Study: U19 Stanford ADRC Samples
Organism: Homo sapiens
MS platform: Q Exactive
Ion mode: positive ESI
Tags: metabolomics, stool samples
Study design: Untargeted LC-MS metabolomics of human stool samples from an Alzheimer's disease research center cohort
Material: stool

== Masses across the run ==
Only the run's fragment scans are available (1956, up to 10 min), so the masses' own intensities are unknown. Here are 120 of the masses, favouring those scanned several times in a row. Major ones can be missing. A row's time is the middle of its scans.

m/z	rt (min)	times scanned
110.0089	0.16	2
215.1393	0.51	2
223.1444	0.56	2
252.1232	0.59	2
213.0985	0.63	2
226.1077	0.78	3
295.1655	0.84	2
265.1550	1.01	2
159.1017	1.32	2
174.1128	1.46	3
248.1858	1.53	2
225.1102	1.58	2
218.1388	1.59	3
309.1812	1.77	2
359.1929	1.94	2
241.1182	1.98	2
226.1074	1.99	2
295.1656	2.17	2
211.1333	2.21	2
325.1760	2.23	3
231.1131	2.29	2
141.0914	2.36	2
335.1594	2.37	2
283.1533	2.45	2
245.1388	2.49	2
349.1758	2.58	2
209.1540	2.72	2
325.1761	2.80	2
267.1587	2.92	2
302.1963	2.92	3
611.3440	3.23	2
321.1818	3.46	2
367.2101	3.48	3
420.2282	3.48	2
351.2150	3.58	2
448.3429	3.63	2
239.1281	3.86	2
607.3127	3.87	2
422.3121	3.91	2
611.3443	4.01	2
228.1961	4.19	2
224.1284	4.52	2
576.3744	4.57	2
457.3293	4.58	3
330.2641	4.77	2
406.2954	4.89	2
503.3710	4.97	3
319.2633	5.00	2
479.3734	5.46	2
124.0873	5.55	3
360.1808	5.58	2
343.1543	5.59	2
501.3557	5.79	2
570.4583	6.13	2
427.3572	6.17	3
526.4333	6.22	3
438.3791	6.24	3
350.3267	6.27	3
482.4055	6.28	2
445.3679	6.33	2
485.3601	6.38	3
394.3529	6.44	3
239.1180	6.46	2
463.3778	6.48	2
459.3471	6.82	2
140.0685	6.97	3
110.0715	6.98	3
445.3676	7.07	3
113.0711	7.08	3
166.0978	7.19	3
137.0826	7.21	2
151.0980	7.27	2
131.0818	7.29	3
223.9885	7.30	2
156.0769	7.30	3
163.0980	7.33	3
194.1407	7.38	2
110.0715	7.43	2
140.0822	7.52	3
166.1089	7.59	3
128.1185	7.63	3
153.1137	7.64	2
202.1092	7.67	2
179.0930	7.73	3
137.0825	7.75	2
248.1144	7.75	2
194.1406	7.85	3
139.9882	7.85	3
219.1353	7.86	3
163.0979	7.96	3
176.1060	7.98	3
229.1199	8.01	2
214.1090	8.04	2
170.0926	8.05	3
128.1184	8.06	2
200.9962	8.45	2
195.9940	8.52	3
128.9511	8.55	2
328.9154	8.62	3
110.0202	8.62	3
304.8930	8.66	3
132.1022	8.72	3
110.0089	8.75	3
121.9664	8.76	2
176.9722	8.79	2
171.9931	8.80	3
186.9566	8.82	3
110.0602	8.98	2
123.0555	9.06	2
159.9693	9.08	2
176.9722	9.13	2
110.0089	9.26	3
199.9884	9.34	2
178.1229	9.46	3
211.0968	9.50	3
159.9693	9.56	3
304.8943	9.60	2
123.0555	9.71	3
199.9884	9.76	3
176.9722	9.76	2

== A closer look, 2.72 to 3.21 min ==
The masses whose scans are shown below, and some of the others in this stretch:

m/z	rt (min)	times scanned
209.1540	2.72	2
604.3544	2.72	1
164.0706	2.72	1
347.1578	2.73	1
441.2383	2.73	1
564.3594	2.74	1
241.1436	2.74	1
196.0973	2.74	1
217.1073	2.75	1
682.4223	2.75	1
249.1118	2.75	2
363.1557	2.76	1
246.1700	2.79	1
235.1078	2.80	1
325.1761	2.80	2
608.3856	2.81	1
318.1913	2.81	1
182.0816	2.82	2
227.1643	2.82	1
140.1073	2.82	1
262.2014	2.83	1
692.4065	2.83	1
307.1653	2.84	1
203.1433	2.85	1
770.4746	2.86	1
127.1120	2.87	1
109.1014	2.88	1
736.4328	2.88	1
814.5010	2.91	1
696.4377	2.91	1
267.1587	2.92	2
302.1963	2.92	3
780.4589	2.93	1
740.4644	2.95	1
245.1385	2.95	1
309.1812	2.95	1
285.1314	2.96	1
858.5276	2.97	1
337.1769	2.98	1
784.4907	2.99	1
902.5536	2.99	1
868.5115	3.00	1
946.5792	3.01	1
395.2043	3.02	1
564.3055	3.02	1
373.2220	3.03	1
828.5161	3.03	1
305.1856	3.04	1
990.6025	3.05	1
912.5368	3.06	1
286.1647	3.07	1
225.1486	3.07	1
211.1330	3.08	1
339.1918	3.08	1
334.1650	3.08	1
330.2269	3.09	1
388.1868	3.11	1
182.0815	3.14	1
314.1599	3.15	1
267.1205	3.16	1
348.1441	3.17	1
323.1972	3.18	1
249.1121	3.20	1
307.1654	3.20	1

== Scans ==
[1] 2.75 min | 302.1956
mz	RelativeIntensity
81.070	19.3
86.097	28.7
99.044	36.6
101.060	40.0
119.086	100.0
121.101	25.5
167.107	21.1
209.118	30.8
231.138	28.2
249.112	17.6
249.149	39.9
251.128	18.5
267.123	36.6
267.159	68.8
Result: Ion formula probably C15H28NO5+.
Peak assignments:
- m/z 267.159 C15H23O4+ (H2O + NH3 lost)
- m/z 249.149 C15H21O3+ (2 H2O + NH3 lost)
- m/z 231.138 C15H19O2+
- m/z 209.118 C12H17O3+
- m/z 167.107 C10H15O2+
- m/z 121.101 C9H13+
- m/z 119.086 C9H11+
- m/z 101.060 C5H9O2+
- m/z 99.044 C5H7O2+
- m/z 81.070 C6H9+

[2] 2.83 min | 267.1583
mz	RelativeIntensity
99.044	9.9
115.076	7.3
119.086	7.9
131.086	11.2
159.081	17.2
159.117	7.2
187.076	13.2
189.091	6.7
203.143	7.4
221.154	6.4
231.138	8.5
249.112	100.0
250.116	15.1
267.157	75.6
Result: Low-mass fragments fit 159.117 C12H15+, 131.086 C10H11+, 119.086 C9H11+, 115.076 C6H11O2+, 99.044 C5H7O2+.

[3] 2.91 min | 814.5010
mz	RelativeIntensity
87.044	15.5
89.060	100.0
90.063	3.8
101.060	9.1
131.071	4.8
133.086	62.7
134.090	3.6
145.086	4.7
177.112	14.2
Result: Likely formula C35H72O19 ([M+NH4]+, ion C35H76NO19+).
Ranked candidates for C35H72O19 [M+NH4]+:
- OCCOCCOCCOCCOCCOCCOCCOCCOCCOCCOCCOCCOCCOCCOCCOCCOCC(O)CO (in silico), p=8%
- OCCOCCOCCOCCOCC(COCCOCCOCCO)(COCCOCCOCCOCCO)COCCOCCOCCOCCO, p=5%
- something else, p=87%
Peak assignments:
- m/z 177.112 C8H17O4+
- m/z 145.086 C7H13O3+
- m/z 133.086 C6H13O3+
- m/z 131.071 C6H11O3+
- m/z 101.060 C5H9O2+
- m/z 89.060 C4H9O2+
- m/z 87.044 C4H7O2+

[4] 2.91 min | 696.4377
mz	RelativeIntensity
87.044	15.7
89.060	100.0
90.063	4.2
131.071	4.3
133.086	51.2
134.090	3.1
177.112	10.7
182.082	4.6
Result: [M+NH4]+ of C30H62O16, probably HO-PEG15-OH, OCCOCCOCCOCCOCCOCCOCCOCCOCCOCCOCCOCCOCCOCCOCCO.
Ranked candidates for C30H62O16 [M+NH4]+:
- HO-PEG15-OH, OCCOCCOCCOCCOCCOCCOCCOCCOCCOCCOCCOCCOCCOCCOCCO, p=89%
- something else, p=11%
Peak assignments:
- m/z 182.082 C9H12NO3+
- m/z 177.112 C8H17O4+ (*CCOCCOCCOCCO)
- m/z 133.086 C6H13O3+ (*CCOCCOCCO)
- m/z 131.071 C6H11O3+
- m/z 89.060 C4H9O2+ (*CCOCCO)
- m/z 87.044 C4H7O2+

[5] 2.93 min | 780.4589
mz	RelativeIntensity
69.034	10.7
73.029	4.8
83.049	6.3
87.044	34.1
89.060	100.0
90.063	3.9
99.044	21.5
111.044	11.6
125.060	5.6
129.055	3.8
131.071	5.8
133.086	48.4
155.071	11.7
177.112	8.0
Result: Low-mass fragments fit 155.071 C8H11O3+, 133.086 C6H13O3+, 131.071 C6H11O3+, 125.060 C7H9O2+, 111.044 C6H7O2+, 99.044 C5H7O2+, 89.060 C4H9O2+, 87.044 C4H7O2+, 83.049 C5H7O+, 69.034 C4H5O+.

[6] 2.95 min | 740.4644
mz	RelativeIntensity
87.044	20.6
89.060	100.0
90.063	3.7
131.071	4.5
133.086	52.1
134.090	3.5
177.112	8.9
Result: [M+NH4]+ of C32H66O17, probably HO-PEG16-OH, OCCOCCOCCOCCOCCOCCOCCOCCOCCOCCOCCOCCOCCOCCOCCOCCO.
Ranked candidates for C32H66O17 [M+NH4]+:
- HO-PEG16-OH, OCCOCCOCCOCCOCCOCCOCCOCCOCCOCCOCCOCCOCCOCCOCCOCCO, p=84%
- something else, p=16%
Peak assignments:
- m/z 177.112 C8H17O4+ (*CCOCCOCCOCCO)
- m/z 133.086 C6H13O3+ (*CCOCCOCCO)
- m/z 131.071 C6H11O3+
- m/z 89.060 C4H9O2+ (*CCOCCO)
- m/z 87.044 C4H7O2+

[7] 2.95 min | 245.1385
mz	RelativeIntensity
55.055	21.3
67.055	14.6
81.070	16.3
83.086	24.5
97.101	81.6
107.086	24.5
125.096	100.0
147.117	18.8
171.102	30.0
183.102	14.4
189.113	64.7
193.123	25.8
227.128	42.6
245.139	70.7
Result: Precursor loses H2O to 227.128, C6H10O5 to 83.086. Low-mass fragments fit 171.102 C9H15O3+, 125.096 C8H13O+, 107.086 C8H11+, 97.101 C7H13+, 83.086 C6H11+, 81.070 C6H9+, 67.055 C5H7+, 55.055 C4H7+.

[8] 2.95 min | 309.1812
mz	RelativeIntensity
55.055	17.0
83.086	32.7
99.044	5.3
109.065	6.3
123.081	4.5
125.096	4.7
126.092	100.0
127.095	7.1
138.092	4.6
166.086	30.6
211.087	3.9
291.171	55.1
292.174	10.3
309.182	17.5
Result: Likely formula C16H24N2O4 ([M+H]+, ion C16H25N2O4+). A better scan would help confirm this.
Peak assignments:
- m/z 309.182 C16H25N2O4+ (precursor)
- m/z 291.171 C16H23N2O3+ (H2O lost)
- m/z 166.086 C9H12NO2+
- m/z 138.092 C8H12NO+
- m/z 126.092 C7H12NO+
- m/z 125.096 C8H13O+
- m/z 123.081 C8H11O+
- m/z 109.065 C7H9O+
- m/z 99.044 C5H7O2+
- m/z 83.086 C6H11+
- m/z 55.055 C4H7+

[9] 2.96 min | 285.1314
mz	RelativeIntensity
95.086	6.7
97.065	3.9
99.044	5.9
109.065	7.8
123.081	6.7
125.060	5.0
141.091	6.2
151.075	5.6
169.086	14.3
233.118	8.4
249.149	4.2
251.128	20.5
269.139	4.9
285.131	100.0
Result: Composition C12H22NaO6+; not identified further. Another ion of the same compound would help confirm this.
Peak assignments:
- m/z 285.131 C12H22NaO6+ (precursor)
- m/z 169.086 C9H13O3+
- m/z 151.075 C9H11O2+
- m/z 141.091 C8H13O2+
- m/z 125.060 C7H9O2+
- m/z 123.081 C8H11O+
- m/z 109.065 C7H9O+
- m/z 99.044 C5H7O2+
- m/z 97.065 C6H9O+
- m/z 95.086 C7H11+

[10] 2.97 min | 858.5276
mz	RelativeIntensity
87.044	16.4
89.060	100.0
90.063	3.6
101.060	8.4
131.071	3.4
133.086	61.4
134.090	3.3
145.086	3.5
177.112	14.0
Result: Ion formula probably C37H80NO20+.
Peak assignments:
- m/z 177.112 C8H17O4+
- m/z 133.086 C6H13O3+
- m/z 101.060 C5H9O2+
- m/z 89.060 C4H9O2+
- m/z 87.044 C4H7O2+

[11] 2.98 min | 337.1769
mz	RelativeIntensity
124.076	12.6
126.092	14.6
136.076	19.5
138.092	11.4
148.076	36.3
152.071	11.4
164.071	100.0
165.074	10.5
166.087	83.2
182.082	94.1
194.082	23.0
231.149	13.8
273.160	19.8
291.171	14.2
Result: Likely formula C17H24N2O5 ([M+H]+, ion C17H25N2O5+).
Peak assignments:
- m/z 291.171 C16H23N2O3+ (CH2O2 lost)
- m/z 273.160 C16H21N2O2+ (CH2O2 + H2O lost)
- m/z 231.149 C14H19N2O+
- m/z 194.082 C10H12NO3+
- m/z 182.082 C9H12NO3+
- m/z 166.087 C9H12NO2+
- m/z 164.071 C9H10NO2+
- m/z 152.071 C8H10NO2+
- m/z 148.076 C9H10NO+
- m/z 138.092 C8H12NO+
- m/z 136.076 C8H10NO+
- m/z 126.092 C7H12NO+
- m/z 124.076 C7H10NO+

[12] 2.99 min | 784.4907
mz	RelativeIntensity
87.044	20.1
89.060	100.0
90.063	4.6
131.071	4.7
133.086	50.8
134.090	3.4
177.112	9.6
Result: [M+NH4]+ of C34H70O18, probably HO-PEG17-OH, OCCOCCOCCOCCOCCOCCOCCOCCOCCOCCOCCOCCOCCOCCOCCOCCOCCO.
Ranked candidates for C34H70O18 [M+NH4]+:
- HO-PEG17-OH, OCCOCCOCCOCCOCCOCCOCCOCCOCCOCCOCCOCCOCCOCCOCCOCCOCCO, p=87%
- something else, p=13%
Peak assignments:
- m/z 177.112 C8H17O4+ (*CCOCCOCCOCCO)
- m/z 133.086 C6H13O3+ (*CCOCCOCCO)
- m/z 131.071 C6H11O3+
- m/z 89.060 C4H9O2+ (*CCOCCO)
- m/z 87.044 C4H7O2+

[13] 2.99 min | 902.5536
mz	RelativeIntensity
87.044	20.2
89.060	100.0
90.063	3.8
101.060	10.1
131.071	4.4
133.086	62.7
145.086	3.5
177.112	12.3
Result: Ion formula probably C39H84NO21+.
Peak assignments:
- m/z 177.112 C8H17O4+
- m/z 133.086 C6H13O3+
- m/z 131.071 C6H11O3+
- m/z 101.060 C5H9O2+
- m/z 89.060 C4H9O2+
- m/z 87.044 C4H7O2+

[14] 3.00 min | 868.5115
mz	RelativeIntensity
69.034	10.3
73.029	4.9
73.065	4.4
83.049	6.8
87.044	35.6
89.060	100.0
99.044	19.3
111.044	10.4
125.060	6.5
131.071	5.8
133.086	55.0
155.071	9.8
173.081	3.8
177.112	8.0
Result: Low-mass fragments fit 155.071 C8H11O3+, 133.086 C6H13O3+, 131.071 C6H11O3+, 125.060 C7H9O2+, 111.044 C6H7O2+, 99.044 C5H7O2+, 89.060 C4H9O2+, 87.044 C4H7O2+, 83.049 C5H7O+, 69.034 C4H5O+.

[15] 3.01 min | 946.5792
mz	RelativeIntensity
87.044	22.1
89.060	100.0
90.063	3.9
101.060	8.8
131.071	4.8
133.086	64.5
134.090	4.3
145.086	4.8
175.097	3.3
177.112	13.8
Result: Likely formula C41H84O22 ([M+NH4]+, ion C41H88NO22+).
Peak assignments:
- m/z 177.112 C8H17O4+
- m/z 145.086 C7H13O3+
- m/z 133.086 C6H13O3+
- m/z 131.071 C6H11O3+
- m/z 101.060 C5H9O2+
- m/z 89.060 C4H9O2+
- m/z 87.044 C4H7O2+

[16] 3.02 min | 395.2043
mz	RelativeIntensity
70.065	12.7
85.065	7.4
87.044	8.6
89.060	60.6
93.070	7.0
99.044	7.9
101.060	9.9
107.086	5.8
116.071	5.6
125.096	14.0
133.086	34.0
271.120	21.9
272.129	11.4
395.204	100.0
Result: Low-mass fragments fit 133.086 C6H13O3+, 125.096 C8H13O+, 116.071 C5H10NO2+, 107.086 C8H11+, 101.060 C5H9O2+, 99.044 C5H7O2+, 93.070 C7H9+, 89.060 C4H9O2+, 87.044 C4H7O2+, 85.065 C5H9O+, 70.065 C4H8N+.

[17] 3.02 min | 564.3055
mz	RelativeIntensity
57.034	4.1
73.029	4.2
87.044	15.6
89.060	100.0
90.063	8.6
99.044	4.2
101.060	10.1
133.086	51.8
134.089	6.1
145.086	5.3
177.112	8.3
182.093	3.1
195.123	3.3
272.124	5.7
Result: Low-mass fragments fit 145.086 C7H13O3+, 133.086 C6H13O3+, 101.060 C5H9O2+, 89.060 C4H9O2+, 87.044 C4H7O2+.

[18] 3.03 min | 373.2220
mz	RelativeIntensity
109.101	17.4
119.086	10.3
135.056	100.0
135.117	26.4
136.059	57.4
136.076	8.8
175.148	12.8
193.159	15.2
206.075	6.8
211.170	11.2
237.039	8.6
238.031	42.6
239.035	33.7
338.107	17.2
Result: Ion formula probably C19H33O7+.

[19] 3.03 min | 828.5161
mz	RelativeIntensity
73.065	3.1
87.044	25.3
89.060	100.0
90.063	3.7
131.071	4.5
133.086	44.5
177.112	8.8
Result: [M+NH4]+ of C36H74O19, probably OCCOCCOCCOCCOCCOCCOCCOCCOCCOCCOCCOCCOCCOCCOCCOCCOCCOCCO. Class: Organooxygen compounds.
Ranked candidates for C36H74O19 [M+NH4]+:
- OCCOCCOCCOCCOCCOCCOCCOCCOCCOCCOCCOCCOCCOCCOCCOCCOCCOCCO, p=70%
- something else, p=30%
Peak assignments:
- m/z 177.112 C8H17O4+ (*CCOCCOCCOCCO)
- m/z 133.086 C6H13O3+ (*CCOCCOCCO)
- m/z 131.071 C6H11O3+
- m/z 89.060 C4H9O2+ (*CCOCCO)
- m/z 87.044 C4H7O2+

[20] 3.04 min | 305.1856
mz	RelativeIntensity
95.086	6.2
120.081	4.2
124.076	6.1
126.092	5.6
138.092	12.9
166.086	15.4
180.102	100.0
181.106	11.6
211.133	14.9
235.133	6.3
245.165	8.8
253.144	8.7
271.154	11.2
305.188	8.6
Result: Composition C17H25N2O3+; not identified further. A better scan would help confirm this.
Peak assignments:
- m/z 305.188 C17H25N2O3+ (precursor)
- m/z 245.165 C15H21N2O+ (C2H4O2 lost)
- m/z 235.133 C14H19O3+ (C3H6N2 lost)
- m/z 211.133 C12H19O3+ (C5H6N2 lost)
- m/z 180.102 C10H14NO2+
- m/z 166.086 C9H12NO2+
- m/z 138.092 C8H12NO+
- m/z 126.092 C7H12NO+
- m/z 124.076 C7H10NO+
- m/z 120.081 C8H10N+
- m/z 95.086 C7H11+

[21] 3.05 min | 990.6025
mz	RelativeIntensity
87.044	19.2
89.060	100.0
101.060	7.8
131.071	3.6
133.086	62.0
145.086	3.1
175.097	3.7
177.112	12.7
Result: Low-mass fragments fit 133.086 C6H13O3+, 101.060 C5H9O2+, 89.060 C4H9O2+, 87.044 C4H7O2+.

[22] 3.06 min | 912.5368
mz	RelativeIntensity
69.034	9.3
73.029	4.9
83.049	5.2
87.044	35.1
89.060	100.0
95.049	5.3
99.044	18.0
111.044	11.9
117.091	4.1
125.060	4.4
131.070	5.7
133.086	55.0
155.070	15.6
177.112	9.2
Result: Low-mass fragments fit 155.070 C8H11O3+, 133.086 C6H13O3+, 131.070 C6H11O3+, 111.044 C6H7O2+, 99.044 C5H7O2+, 95.049 C6H7O+, 89.060 C4H9O2+, 87.044 C4H7O2+, 83.049 C5H7O+, 69.034 C4H5O+.

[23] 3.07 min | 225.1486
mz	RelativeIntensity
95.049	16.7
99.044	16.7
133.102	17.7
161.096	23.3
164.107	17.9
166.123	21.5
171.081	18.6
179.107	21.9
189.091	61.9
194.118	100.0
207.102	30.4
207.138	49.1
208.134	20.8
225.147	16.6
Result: Likely formula C13H20O3 ([M+H]+, ion C13H21O3+).

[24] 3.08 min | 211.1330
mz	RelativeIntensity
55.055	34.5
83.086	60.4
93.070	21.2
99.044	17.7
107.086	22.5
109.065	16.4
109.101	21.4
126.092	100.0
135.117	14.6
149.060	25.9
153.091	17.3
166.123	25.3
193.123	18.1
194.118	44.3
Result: Likely formula C12H18O3 ([M+H]+, ion C12H19O3+).
Ranked candidates for C12H18O3 [M+H]+:
- Jasmonic acid, CCC=CCC1C(=O)CCC1CC(=O)O, p=12%
- something else, p=88%
Peak assignments:
- m/z 193.123 C12H17O2+ (H2O lost)
- m/z 153.091 C9H13O2+ (C3H6O lost)
- m/z 149.060 C9H9O2+
- m/z 135.117 C10H15+ (C2H4O3 lost)
- m/z 109.101 C8H13+
- m/z 109.065 C7H9O+
- m/z 107.086 C8H11+
- m/z 99.044 C5H7O2+
- m/z 93.070 C7H9+
- m/z 83.086 C6H11+
- m/z 55.055 C4H7+

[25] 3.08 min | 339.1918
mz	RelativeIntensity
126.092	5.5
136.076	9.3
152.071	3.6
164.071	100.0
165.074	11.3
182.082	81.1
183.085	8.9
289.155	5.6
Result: Ion formula probably C17H27N2O5+. Another ion of the same compound would help confirm this.
Peak assignments:
- m/z 289.155 C16H21N2O3+
- m/z 182.082 C9H12NO3+
- m/z 164.071 C9H10NO2+
- m/z 136.076 C8H10NO+
- m/z 126.092 C7H12NO+

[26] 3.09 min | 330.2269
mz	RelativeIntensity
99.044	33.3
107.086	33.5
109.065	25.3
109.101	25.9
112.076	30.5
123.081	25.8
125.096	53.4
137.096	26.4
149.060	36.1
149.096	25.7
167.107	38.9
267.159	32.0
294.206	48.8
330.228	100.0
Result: Composition C17H32NO5+; not identified further. A better scan would help confirm this.
Peak assignments:
- m/z 330.228 C17H32NO5+ (precursor)
- m/z 294.206 C17H28NO3+ (2 H2O lost)
- m/z 267.159 C15H23O4+
- m/z 167.107 C10H15O2+
- m/z 149.096 C10H13O+
- m/z 149.060 C9H9O2+
- m/z 137.096 C9H13O+
- m/z 125.096 C8H13O+
- m/z 123.081 C8H11O+
- m/z 109.101 C8H13+
- m/z 109.065 C7H9O+
- m/z 107.086 C8H11+
- m/z 99.044 C5H7O2+

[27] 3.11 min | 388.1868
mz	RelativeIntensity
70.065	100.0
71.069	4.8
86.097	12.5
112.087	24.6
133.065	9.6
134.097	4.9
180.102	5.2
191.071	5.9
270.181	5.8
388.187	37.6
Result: Formula candidates: C20H26N3O5+, score 0.74. If right, neutral C20H25N3O5, [M+H]+. Under C20H26N3O5+: fragment formulas: 191.071 C11H11O3+, 180.102 C10H14NO2+, 134.097 C9H12N+, 133.065 C9H9O+, 112.087 C5H10N3+, 86.097 C5H12N+, 70.065 C4H8N+.

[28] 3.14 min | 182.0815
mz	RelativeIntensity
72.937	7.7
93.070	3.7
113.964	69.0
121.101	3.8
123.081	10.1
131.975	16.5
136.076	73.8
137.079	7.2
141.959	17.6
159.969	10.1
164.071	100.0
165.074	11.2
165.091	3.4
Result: Likely formula C9H11NO3 ([M+H]+, ion C9H12NO3+).
Peak assignments:
- m/z 164.071 C9H10NO2+ (H2O lost)
- m/z 136.076 C8H10NO+ (CH2O2 lost)
- m/z 123.081 C8H11O+ (CHNO2 lost)

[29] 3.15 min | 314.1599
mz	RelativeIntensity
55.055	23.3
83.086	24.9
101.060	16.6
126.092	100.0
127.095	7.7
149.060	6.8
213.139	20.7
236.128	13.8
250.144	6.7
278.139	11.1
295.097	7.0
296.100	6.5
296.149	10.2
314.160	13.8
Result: Likely formula C15H23NO6 ([M+H]+, ion C15H24NO6+).
Peak assignments:
- m/z 314.160 C15H24NO6+ (precursor)
- m/z 296.149 C15H22NO5+ (H2O lost)
- m/z 278.139 C15H20NO4+ (2 H2O lost)
- m/z 250.144 C14H20NO3+ (CH2O2 + H2O lost)
- m/z 236.128 C13H18NO3+ (C2H6O3 lost)
- m/z 149.060 C9H9O2+
- m/z 126.092 C7H12NO+
- m/z 101.060 C5H9O2+
- m/z 83.086 C6H11+
- m/z 55.055 C4H7+

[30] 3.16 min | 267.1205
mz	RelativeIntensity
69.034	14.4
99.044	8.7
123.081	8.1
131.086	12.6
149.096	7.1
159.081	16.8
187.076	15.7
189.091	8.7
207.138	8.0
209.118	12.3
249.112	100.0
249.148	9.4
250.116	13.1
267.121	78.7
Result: Ion formula probably C12H20NaO5+.

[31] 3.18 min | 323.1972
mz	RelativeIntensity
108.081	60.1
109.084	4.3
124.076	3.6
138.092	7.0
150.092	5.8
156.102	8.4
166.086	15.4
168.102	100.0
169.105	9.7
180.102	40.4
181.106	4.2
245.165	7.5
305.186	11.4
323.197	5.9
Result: Ion formula probably C17H27N2O4+.
Peak assignments:
- m/z 323.197 C17H27N2O4+ (precursor)
- m/z 305.186 C17H25N2O3+ (H2O lost)
- m/z 245.165 C15H21N2O+ (C2H6O3 lost)
- m/z 180.102 C10H14NO2+
- m/z 168.102 C9H14NO2+
- m/z 166.086 C9H12NO2+
- m/z 156.102 C8H14NO2+
- m/z 150.092 C9H12NO+
- m/z 138.092 C8H12NO+
- m/z 108.081 C7H10N+

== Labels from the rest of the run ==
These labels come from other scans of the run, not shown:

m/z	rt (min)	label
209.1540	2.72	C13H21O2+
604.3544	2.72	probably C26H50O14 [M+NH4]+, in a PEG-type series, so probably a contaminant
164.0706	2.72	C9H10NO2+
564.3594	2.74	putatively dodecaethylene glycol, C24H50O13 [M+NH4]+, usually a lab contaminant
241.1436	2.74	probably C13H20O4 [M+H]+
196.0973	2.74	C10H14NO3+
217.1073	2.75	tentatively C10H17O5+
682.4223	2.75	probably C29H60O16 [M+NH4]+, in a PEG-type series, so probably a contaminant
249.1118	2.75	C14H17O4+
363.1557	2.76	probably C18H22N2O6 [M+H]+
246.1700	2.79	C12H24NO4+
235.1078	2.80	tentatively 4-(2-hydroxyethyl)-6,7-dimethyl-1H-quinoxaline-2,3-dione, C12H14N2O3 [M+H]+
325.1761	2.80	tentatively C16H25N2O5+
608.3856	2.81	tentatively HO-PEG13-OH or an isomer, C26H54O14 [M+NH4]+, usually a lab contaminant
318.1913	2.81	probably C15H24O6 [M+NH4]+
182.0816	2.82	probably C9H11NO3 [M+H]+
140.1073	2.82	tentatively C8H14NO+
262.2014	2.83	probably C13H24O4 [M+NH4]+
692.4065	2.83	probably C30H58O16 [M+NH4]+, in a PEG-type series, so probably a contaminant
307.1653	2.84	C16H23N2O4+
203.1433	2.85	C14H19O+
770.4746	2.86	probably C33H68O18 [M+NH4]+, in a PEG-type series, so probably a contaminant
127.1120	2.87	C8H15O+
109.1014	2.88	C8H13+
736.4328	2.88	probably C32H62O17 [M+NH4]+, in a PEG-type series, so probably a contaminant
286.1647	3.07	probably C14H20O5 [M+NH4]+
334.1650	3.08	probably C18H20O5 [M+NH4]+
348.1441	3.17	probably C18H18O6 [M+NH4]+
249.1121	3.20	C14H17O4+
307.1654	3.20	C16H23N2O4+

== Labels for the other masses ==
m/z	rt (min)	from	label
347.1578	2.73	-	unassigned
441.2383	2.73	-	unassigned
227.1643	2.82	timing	probably [M+H-H2O]+ of the molecule that gives 262.2014 (C13H24O4)
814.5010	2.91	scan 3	probably C35H72O19 [M+NH4]+, in a PEG-type series, so probably a contaminant
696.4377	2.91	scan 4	likely HO-PEG15-OH, C30H62O16 [M+NH4]+, usually a lab contaminant
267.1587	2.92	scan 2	unassigned
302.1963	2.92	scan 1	tentatively C15H28NO5+
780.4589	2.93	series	likely a PEG-type polymer or detergent, one of a series 44.026 Da apart in neutral mass
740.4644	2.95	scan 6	likely HO-PEG16-OH, C32H66O17 [M+NH4]+, usually a lab contaminant
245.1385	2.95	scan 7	unassigned
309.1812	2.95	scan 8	probably C16H24N2O4 [M+H]+
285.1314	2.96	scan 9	probably C12H22NaO6+
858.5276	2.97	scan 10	tentatively C37H80NO20+, in a PEG-type series, so probably a contaminant
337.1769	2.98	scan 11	probably C17H24N2O5 [M+H]+
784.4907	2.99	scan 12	likely HO-PEG17-OH, C34H70O18 [M+NH4]+, usually a lab contaminant
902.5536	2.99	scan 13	tentatively C39H84NO21+, in a PEG-type series, so probably a contaminant
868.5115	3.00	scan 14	unassigned
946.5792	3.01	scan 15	probably C41H84O22 [M+NH4]+, in a PEG-type series, so probably a contaminant
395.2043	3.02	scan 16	unassigned
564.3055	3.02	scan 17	unassigned
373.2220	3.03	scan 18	tentatively C19H33O7+
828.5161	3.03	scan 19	likely OCCOCCOCCOCCOCCOCCOCCOCCOCCOCCOCCOCCOCCOCCOCCOCCOCCOCCO, C36H74O19 [M+NH4]+, usually a lab contaminant
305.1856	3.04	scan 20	probably C17H25N2O3+
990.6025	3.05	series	likely a PEG-type polymer or detergent, one of a series 44.026 Da apart in neutral mass
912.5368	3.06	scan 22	unassigned
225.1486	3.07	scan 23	probably C13H20O3 [M+H]+
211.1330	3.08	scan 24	probably C12H18O3 [M+H]+
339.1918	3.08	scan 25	tentatively C17H27N2O5+
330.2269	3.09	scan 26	probably C17H32NO5+
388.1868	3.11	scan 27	unassigned
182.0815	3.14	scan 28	probably C9H11NO3 [M+H]+
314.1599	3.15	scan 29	probably C15H23NO6 [M+H]+
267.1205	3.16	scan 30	tentatively C12H20NaO5+
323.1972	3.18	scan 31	tentatively C17H27N2O4+

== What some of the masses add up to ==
- At 2.83 min, 2 masses probably come from one molecule, C13H24O4: 262.2014 [M+NH4]+ and 227.1643 [M+H-H2O]+.